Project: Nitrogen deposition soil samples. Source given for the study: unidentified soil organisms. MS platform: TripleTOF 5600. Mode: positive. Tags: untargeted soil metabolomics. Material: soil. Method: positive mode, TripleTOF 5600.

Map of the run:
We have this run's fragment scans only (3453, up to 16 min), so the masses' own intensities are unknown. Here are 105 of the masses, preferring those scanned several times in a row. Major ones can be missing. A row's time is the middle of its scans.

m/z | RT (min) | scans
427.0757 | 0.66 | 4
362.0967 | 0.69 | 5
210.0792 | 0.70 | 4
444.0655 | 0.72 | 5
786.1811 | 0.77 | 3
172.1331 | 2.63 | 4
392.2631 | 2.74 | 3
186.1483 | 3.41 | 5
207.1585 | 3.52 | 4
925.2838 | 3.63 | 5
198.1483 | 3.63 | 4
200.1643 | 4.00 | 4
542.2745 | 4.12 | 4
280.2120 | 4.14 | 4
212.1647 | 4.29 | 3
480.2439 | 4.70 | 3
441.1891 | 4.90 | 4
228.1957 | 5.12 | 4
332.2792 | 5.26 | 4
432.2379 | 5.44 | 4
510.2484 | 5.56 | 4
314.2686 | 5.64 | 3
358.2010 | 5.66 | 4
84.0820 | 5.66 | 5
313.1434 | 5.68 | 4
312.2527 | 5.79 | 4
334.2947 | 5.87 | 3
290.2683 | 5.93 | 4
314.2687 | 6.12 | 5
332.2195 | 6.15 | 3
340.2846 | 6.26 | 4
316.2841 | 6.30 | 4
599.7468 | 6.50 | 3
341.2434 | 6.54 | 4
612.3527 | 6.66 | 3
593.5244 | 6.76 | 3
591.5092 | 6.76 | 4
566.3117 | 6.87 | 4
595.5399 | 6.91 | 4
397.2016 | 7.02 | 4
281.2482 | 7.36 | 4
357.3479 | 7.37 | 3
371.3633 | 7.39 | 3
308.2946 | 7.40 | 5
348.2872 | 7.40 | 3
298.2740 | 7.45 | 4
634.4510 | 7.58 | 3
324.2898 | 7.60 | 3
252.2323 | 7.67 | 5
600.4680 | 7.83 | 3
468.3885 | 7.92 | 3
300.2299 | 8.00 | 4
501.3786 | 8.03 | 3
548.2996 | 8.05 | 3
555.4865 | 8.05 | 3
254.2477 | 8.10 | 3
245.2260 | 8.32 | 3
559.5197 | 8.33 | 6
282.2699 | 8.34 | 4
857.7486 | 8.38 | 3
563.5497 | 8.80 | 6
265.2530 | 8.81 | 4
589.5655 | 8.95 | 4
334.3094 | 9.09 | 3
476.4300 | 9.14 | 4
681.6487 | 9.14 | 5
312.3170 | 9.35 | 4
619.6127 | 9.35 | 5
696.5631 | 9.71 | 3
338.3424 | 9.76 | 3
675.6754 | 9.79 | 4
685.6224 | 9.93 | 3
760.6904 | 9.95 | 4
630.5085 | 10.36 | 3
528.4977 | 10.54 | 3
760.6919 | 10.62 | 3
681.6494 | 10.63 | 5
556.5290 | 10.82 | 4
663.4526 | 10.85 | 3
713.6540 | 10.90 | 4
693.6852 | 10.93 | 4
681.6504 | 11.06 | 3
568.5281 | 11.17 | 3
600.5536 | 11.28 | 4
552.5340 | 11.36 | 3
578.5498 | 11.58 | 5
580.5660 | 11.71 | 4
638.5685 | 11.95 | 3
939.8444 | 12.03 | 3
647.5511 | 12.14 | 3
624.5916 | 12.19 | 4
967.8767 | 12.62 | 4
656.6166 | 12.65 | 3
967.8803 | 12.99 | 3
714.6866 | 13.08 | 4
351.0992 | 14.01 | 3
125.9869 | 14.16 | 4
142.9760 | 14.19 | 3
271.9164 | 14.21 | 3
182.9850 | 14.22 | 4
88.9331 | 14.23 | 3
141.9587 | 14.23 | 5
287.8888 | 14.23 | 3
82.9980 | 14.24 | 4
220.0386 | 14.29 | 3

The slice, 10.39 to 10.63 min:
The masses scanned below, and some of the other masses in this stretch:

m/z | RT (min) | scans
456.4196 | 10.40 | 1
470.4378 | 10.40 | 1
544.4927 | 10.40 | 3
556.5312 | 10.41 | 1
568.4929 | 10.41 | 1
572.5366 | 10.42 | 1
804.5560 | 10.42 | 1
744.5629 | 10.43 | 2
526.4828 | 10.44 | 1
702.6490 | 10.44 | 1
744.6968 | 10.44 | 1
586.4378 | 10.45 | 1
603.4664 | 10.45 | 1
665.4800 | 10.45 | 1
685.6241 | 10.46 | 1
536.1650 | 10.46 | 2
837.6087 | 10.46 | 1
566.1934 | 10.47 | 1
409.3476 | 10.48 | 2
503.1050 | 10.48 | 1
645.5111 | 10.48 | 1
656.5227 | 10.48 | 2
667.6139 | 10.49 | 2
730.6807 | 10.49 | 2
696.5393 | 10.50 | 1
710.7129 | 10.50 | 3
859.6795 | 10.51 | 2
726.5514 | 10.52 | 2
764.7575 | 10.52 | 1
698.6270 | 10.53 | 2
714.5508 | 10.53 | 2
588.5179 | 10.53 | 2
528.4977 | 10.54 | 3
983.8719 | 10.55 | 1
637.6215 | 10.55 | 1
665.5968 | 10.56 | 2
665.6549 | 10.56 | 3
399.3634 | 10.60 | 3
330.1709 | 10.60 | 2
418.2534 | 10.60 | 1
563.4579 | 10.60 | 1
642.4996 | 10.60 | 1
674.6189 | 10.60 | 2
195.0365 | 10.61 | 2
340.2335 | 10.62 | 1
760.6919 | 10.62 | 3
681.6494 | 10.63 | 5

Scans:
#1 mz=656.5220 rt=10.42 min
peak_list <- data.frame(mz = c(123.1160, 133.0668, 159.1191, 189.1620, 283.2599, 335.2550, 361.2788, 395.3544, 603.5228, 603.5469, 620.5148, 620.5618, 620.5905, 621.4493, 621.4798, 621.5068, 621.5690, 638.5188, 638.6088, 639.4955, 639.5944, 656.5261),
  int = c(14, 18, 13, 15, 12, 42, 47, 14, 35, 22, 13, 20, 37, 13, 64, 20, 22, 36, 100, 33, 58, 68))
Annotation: Ion formula probably C41H70NO5+. This scan alone may not settle the call.

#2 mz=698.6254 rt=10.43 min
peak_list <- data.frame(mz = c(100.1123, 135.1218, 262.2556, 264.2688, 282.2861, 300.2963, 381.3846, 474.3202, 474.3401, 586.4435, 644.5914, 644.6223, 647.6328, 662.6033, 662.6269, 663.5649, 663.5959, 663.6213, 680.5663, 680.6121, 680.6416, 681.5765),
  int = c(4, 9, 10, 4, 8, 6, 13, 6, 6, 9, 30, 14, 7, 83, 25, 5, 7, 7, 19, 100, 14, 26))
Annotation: Mass differences fit H2O to 680.6121, 2 H2O to 662.6033, 3 H2O to 644.5914.

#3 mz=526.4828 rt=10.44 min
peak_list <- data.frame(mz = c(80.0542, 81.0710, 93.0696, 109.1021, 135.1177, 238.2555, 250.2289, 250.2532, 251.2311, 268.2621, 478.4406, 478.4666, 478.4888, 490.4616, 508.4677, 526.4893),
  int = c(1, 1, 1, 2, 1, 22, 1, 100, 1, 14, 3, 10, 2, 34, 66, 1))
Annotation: The ion is C32H64NO4+.
Peak assignments:
- 490.4616 = C32H60NO2+ loss of 2 H2O
- 268.2621 = C17H34NO+
- 250.2532 = C17H32N+

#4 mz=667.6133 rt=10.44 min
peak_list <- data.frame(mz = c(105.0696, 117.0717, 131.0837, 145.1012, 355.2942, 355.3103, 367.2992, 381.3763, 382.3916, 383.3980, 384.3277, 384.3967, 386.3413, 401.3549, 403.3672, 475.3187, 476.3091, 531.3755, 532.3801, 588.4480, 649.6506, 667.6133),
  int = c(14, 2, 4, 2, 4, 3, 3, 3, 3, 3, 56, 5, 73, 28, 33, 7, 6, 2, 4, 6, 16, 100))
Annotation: Likely formula C44H78N2O2 ([M+H]+, ion C44H79N2O2+).
Peak assignments:
- 667.6133 = C44H79N2O2+ (precursor)
- 403.3672 = C26H47N2O+
- 401.3549 = C26H45N2O+
- 386.3413 = C26H44NO+
- 384.3277 = C26H42NO+
- 367.2992 = C26H39O+
- 105.0696 = C8H9+
Structure candidates for C44H78N2O2 [M+H]+, most likely first:
- 0.11 CCCCCCCCC=CCCCCCCCC(=O)NCc1cccc(CNC(=O)CCCCCCCCCCCCCCCCC)c1 (in silico)
- 0.06 CCCCCCCCC=CCCCCCCCC(=O)NCc1ccc(CNC(=O)CCCCCCCCCCCCCCCCC)cc1 (in silico)
- 0.83 other

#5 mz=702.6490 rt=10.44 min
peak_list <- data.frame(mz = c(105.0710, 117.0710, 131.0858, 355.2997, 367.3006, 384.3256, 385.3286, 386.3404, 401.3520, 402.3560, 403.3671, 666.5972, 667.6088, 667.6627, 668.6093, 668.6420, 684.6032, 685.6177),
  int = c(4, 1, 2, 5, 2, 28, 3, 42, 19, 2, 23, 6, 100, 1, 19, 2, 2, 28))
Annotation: Ion formula probably C44H84N3O3+. Another ion of the same compound would help confirm this.
Peak assignments:
- 667.6088 = C44H79N2O2+ loss of H2O + NH3
- 403.3671 = C26H47N2O+
- 401.3520 = C26H45N2O+
- 386.3404 = C26H44NO+
- 384.3256 = C26H42NO+
- 355.2997 = C25H39O+

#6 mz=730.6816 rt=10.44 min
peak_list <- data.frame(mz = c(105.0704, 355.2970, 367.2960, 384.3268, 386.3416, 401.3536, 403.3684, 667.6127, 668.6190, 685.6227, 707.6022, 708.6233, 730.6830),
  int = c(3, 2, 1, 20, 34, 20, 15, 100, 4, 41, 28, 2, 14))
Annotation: Ranked ion formulas (unconfirmed): C46H88N3O3+ 0.12; C44H93NO4P+ 0.10. Mass differences fit C2H7N to 685.6227.

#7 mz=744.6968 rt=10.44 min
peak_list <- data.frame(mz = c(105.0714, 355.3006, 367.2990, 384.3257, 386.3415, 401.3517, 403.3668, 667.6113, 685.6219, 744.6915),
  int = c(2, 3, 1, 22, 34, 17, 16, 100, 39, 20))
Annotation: Ranked ion formulas (unconfirmed): C47H90N3O3+ 0.39. Mass differences fit C3H9N to 685.6219.

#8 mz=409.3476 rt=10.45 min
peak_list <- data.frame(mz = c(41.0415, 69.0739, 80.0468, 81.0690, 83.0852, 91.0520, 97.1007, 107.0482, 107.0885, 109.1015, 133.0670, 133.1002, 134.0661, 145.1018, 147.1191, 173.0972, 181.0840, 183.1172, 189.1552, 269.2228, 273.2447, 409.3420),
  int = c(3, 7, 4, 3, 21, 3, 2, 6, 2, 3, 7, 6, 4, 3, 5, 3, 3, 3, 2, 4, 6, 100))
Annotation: Small ions: 145.1018 C11H13+, 109.1015 C8H13+, 97.1007 C7H13+, 83.0852 C6H11+.

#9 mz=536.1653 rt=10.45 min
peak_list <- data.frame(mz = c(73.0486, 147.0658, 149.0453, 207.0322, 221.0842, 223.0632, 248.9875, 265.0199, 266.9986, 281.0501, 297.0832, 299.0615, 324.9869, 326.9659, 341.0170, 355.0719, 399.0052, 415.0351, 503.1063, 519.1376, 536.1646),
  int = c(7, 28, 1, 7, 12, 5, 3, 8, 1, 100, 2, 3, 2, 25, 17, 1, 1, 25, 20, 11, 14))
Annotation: Likely siloxane background ion.

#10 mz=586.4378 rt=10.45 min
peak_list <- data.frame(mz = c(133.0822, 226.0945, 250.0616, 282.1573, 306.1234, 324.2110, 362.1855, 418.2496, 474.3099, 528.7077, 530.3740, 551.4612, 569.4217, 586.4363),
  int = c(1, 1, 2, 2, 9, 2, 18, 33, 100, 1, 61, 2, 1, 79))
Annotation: Likely formula C36H60NO3P ([M+H]+, ion C36H61NO3P+). Likely class: Benzene and substituted derivatives.
Peak assignments:
- 586.4363 = C36H61NO3P+ (precursor)
- 530.3740 = C32H53NO3P+ loss of C4H8
- 474.3099 = C28H45NO3P+
- 418.2496 = C24H37NO3P+
- 362.1855 = C20H29NO3P+
- 306.1234 = C16H21NO3P+
Structure candidates for C36H60NO3P [M+H]+, most likely first:
- 0.11 CCCCN(CCCC)P(=O)(Oc1ccc(C(C)(C)C)cc1C(C)(C)C)Oc1ccc(C(C)(C)C)cc1C(C)(C)C (in silico)
- 0.03 CC(C)(C)c1cc(C(C)(C)C)c(OP(N)(=O)Oc2c(C(C)(C)C)cc(C(C)(C)C)cc2C(C)(C)C)c(C(C)(C)C)c1 (in silico)
- 0.86 other

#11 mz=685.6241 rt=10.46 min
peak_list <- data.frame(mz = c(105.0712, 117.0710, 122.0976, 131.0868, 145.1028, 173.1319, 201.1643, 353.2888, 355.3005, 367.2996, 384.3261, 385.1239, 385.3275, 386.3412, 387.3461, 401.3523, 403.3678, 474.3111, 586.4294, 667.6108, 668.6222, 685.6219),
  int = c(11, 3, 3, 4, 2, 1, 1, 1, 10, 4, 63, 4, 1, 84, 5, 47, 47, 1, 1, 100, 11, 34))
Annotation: Ion formula probably C44H81N2O3+.
Peak assignments:
- 685.6219 = C44H81N2O3+ (precursor)
- 668.6222 = C44H80N2O2+•
- 667.6108 = C44H79N2O2+ loss of H2O
- 403.3678 = C26H47N2O+
- 401.3523 = C26H45N2O+
- 386.3412 = C26H44NO+
- 384.3261 = C26H42NO+
- 367.2996 = C26H39O+
- 355.3005 = C25H39O+

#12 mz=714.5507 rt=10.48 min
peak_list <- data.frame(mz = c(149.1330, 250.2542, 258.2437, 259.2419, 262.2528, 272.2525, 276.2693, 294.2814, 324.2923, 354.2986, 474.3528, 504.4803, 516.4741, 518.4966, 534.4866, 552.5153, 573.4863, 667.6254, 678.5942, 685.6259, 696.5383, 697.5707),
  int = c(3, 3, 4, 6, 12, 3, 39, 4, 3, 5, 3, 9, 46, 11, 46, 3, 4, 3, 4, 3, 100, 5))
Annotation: Likely formula C40H75NO9 ([M+H]+, ion C40H76NO9+).
Peak assignments:
- 696.5383 = C40H74NO8+ loss of H2O
- 573.4863 = C37H65O4+
- 534.4866 = C34H64NO3+
- 504.4803 = C33H62NO2+
- 354.2986 = C21H40NO3+
- 276.2693 = C19H34N+
- 262.2528 = C18H32N+
- 259.2419 = C19H31+
- 258.2437 = C15H32NO2+

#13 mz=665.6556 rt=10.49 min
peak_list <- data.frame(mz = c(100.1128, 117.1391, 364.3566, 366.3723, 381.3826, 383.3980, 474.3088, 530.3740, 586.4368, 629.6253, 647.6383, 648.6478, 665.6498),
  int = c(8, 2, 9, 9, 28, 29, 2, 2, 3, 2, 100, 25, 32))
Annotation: Likely formula C42H84N2O3 ([M+H]+, ion C42H85N2O3+).

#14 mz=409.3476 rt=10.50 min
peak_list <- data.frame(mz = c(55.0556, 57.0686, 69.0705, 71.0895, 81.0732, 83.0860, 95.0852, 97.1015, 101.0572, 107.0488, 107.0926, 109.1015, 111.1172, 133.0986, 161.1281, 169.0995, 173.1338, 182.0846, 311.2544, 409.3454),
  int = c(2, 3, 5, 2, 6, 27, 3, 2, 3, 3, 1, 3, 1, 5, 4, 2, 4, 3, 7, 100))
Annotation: Ranked ion formulas (unconfirmed): C29H45O+ 0.44. Small ions: 109.1015 C8H13+, 97.1015 C7H13+, 95.0852 C7H11+, 83.0860 C6H11+, 69.0705 C5H9+.

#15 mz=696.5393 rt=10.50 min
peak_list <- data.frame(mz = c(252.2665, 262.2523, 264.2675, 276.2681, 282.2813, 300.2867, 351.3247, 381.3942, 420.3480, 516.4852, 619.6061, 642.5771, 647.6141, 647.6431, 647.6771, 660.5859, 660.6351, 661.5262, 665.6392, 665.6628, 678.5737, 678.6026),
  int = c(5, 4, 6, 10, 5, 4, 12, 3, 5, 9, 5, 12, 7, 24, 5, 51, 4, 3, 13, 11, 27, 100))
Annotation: Ion formula probably C40H74NO8+. Much of the strong signal is not assigned to this ion.

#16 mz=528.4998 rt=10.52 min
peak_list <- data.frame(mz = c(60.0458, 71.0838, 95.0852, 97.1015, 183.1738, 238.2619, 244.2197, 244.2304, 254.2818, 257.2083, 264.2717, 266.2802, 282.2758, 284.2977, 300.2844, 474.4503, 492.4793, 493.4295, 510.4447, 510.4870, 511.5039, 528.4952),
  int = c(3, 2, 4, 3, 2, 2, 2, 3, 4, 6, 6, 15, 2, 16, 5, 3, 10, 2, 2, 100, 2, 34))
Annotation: Likely formula C32H65NO4 ([M+H]+, ion C32H66NO4+). This scan alone may not settle the call.
Peak assignments:
- 528.4952 = C32H66NO4+ (precursor)
- 510.4870 = C32H64NO3+ loss of H2O
- 492.4793 = C32H62NO2+ loss of 2 H2O
- 95.0852 = C7H11+

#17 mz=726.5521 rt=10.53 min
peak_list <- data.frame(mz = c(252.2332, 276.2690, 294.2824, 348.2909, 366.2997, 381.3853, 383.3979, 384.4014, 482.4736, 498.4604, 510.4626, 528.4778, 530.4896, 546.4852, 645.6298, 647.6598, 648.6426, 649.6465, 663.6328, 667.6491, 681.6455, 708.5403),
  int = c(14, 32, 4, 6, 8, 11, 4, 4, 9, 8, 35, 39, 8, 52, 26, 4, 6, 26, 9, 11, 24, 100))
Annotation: Likely formula C41H75NO9 ([M+H]+, ion C41H76NO9+).
Peak assignments:
- 708.5403 = C41H74NO8+ loss of H2O
- 528.4778 = C35H62NO2+
- 482.4736 = C34H60N+
- 366.2997 = C22H40NO3+
- 348.2909 = C22H38NO2+
- 276.2690 = C19H34N+
- 252.2332 = C16H30NO+

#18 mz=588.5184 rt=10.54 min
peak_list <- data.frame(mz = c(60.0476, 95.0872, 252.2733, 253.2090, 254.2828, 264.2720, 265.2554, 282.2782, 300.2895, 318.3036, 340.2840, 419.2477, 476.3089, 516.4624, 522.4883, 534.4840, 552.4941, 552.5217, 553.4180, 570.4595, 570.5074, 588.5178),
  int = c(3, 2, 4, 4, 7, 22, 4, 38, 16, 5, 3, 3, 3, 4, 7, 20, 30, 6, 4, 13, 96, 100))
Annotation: A weak lead: Cer 34:0;O5, C34H69NO6, [M+H]+. This scan alone may not settle the call.
Peak assignments:
- 588.5178 = C34H70NO6+ (precursor)
- 570.5074 = C34H68NO5+ loss of H2O
- 534.4840 = C34H64NO3+ loss of 3 H2O
- 522.4883 = C33H64NO3+
- 516.4624 = C30H62NO5+ loss of C4H8O
- 300.2895 = C18H38NO2+
- 282.2782 = C18H36NO+
- 254.2828 = C17H36N+

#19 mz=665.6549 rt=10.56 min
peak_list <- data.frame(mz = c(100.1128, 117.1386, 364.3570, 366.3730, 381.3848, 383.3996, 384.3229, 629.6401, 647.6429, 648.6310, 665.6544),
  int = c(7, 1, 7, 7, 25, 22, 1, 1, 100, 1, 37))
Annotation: The ion is C42H85N2O3+. Likely class: Fatty Acyls.
Peak assignments:
- 665.6544 = C42H85N2O3+ (precursor)
- 647.6429 = C42H83N2O2+ loss of H2O
- 383.3996 = C24H51N2O+
- 381.3848 = C24H49N2O+
- 366.3730 = C24H48NO+
- 364.3570 = C24H46NO+
- 100.1128 = C6H14N+

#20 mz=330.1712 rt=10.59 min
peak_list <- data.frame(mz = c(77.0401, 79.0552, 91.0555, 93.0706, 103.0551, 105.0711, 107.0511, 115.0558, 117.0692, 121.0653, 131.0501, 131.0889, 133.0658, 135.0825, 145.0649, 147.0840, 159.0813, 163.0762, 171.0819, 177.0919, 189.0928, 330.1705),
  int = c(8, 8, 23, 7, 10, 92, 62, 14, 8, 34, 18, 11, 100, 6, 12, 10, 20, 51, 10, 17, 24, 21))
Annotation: Tentatively c1cc(OCC2CO2)ccc1Cc1ccc(OCC2CO2)cc1 or a related isomer (C19H20O4, [M+NH4]+). Likely class: Benzene and substituted derivatives.
Peak assignments:
- 330.1705 = C19H24NO4+ (precursor)
- 177.0919 = C11H13O2+
- 163.0762 = C10H11O2+
- 159.0813 = C11H11O+
- 145.0649 = C10H9O+
- 133.0658 = C9H9O+
- 131.0501 = C9H7O+
- 121.0653 = C8H9O+
- 117.0692 = C9H9+
- 103.0551 = C8H7+
- 93.0706 = C7H9+
- 79.0552 = C6H7+
Structure candidates for C19H20O4 [M+NH4]+, most likely first:
- 0.30 c1cc(OCC2CO2)ccc1Cc1ccc(OCC2CO2)cc1
- 0.12 c1ccc(OCC2CO2)c(Cc2ccccc2OCC2CO2)c1
- 0.07 c1ccc(OCC2CO2)c(Cc2ccc(OCC3CO3)cc2)c1
- 0.51 other

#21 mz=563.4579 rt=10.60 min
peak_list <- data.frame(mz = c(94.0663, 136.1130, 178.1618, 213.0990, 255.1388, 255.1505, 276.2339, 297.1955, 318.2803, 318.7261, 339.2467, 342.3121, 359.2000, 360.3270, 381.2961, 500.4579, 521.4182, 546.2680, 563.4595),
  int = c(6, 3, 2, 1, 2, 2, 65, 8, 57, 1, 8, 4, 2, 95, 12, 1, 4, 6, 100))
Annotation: Likely formula C37H58N2O2 ([M+H]+, ion C37H59N2O2+). Likely class: Benzene and substituted derivatives.
Peak assignments:
- 563.4595 = C37H59N2O2+ (precursor)
- 360.3270 = C24H42NO+
- 318.2803 = C21H36NO+
- 297.1955 = C19H25N2O+
- 276.2339 = C18H30NO+
Structure candidates for C37H58N2O2 [M+H]+, most likely first:
- 0.15 CCCCCCCCCCCC(=O)N(C(=O)Nc1c(C(C)C)cccc1C(C)C)c1c(C(C)C)cccc1C(C)C (in silico)
- 0.85 other

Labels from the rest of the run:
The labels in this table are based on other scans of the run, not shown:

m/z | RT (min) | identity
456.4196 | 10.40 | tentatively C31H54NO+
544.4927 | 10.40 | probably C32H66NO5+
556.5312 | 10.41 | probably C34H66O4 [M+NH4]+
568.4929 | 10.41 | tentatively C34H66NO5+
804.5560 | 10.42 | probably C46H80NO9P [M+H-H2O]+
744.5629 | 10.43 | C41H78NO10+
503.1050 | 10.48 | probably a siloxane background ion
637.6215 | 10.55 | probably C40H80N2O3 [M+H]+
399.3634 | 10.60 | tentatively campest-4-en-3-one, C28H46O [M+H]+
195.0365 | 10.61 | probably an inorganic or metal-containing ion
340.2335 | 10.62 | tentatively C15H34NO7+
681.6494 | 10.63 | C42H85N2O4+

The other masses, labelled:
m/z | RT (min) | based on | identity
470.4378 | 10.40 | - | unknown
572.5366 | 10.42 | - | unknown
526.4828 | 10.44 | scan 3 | C32H64NO4+
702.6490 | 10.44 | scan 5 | tentatively C44H84N3O3+
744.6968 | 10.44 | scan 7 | unknown
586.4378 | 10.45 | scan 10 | probably C36H60NO3P [M+H]+
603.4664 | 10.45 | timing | probably [M+NH4]+ of the molecule that gives 586.4378 (C36H60NO3P)
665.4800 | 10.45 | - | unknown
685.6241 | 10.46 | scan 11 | tentatively C44H81N2O3+
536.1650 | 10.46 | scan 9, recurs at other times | probably a siloxane background ion (perhaps background, or a peak's tail)
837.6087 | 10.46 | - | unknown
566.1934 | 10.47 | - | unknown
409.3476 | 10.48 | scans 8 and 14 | unknown
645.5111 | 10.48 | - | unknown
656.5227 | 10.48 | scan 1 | tentatively C41H70NO5+
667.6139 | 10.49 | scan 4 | probably C44H78N2O2 [M+H]+
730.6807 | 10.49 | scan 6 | unknown
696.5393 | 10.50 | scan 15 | tentatively C40H74NO8+ (the spectrum may be mixed)
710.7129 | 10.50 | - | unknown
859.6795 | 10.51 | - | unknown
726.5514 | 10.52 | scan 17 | probably C41H75NO9 [M+H]+
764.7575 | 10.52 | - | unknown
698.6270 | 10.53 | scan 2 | unknown
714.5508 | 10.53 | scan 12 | probably C40H75NO9 [M+H]+
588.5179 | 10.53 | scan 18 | tentatively Cer 34:0;O5, C34H69NO6 [M+H]+
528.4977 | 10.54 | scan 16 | probably C32H65NO4 [M+H]+
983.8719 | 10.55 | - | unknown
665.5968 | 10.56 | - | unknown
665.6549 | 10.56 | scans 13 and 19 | probably C42H84N2O3 [M+H]+
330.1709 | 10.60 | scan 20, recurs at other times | tentatively c1cc(OCC2CO2)ccc1Cc1ccc(OCC2CO2)cc1 or an isomer, C19H20O4 [M+NH4]+, usually a lab contaminant (perhaps background, or a peak's tail)
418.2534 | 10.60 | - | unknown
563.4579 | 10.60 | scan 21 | probably C37H58N2O2 [M+H]+
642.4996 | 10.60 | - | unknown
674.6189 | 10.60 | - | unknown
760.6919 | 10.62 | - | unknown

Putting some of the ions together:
- At 10.45 min, 2 masses probably come from one molecule, C36H60NO3P: 586.4378 [M+H]+ and 603.4664 [M+NH4]+.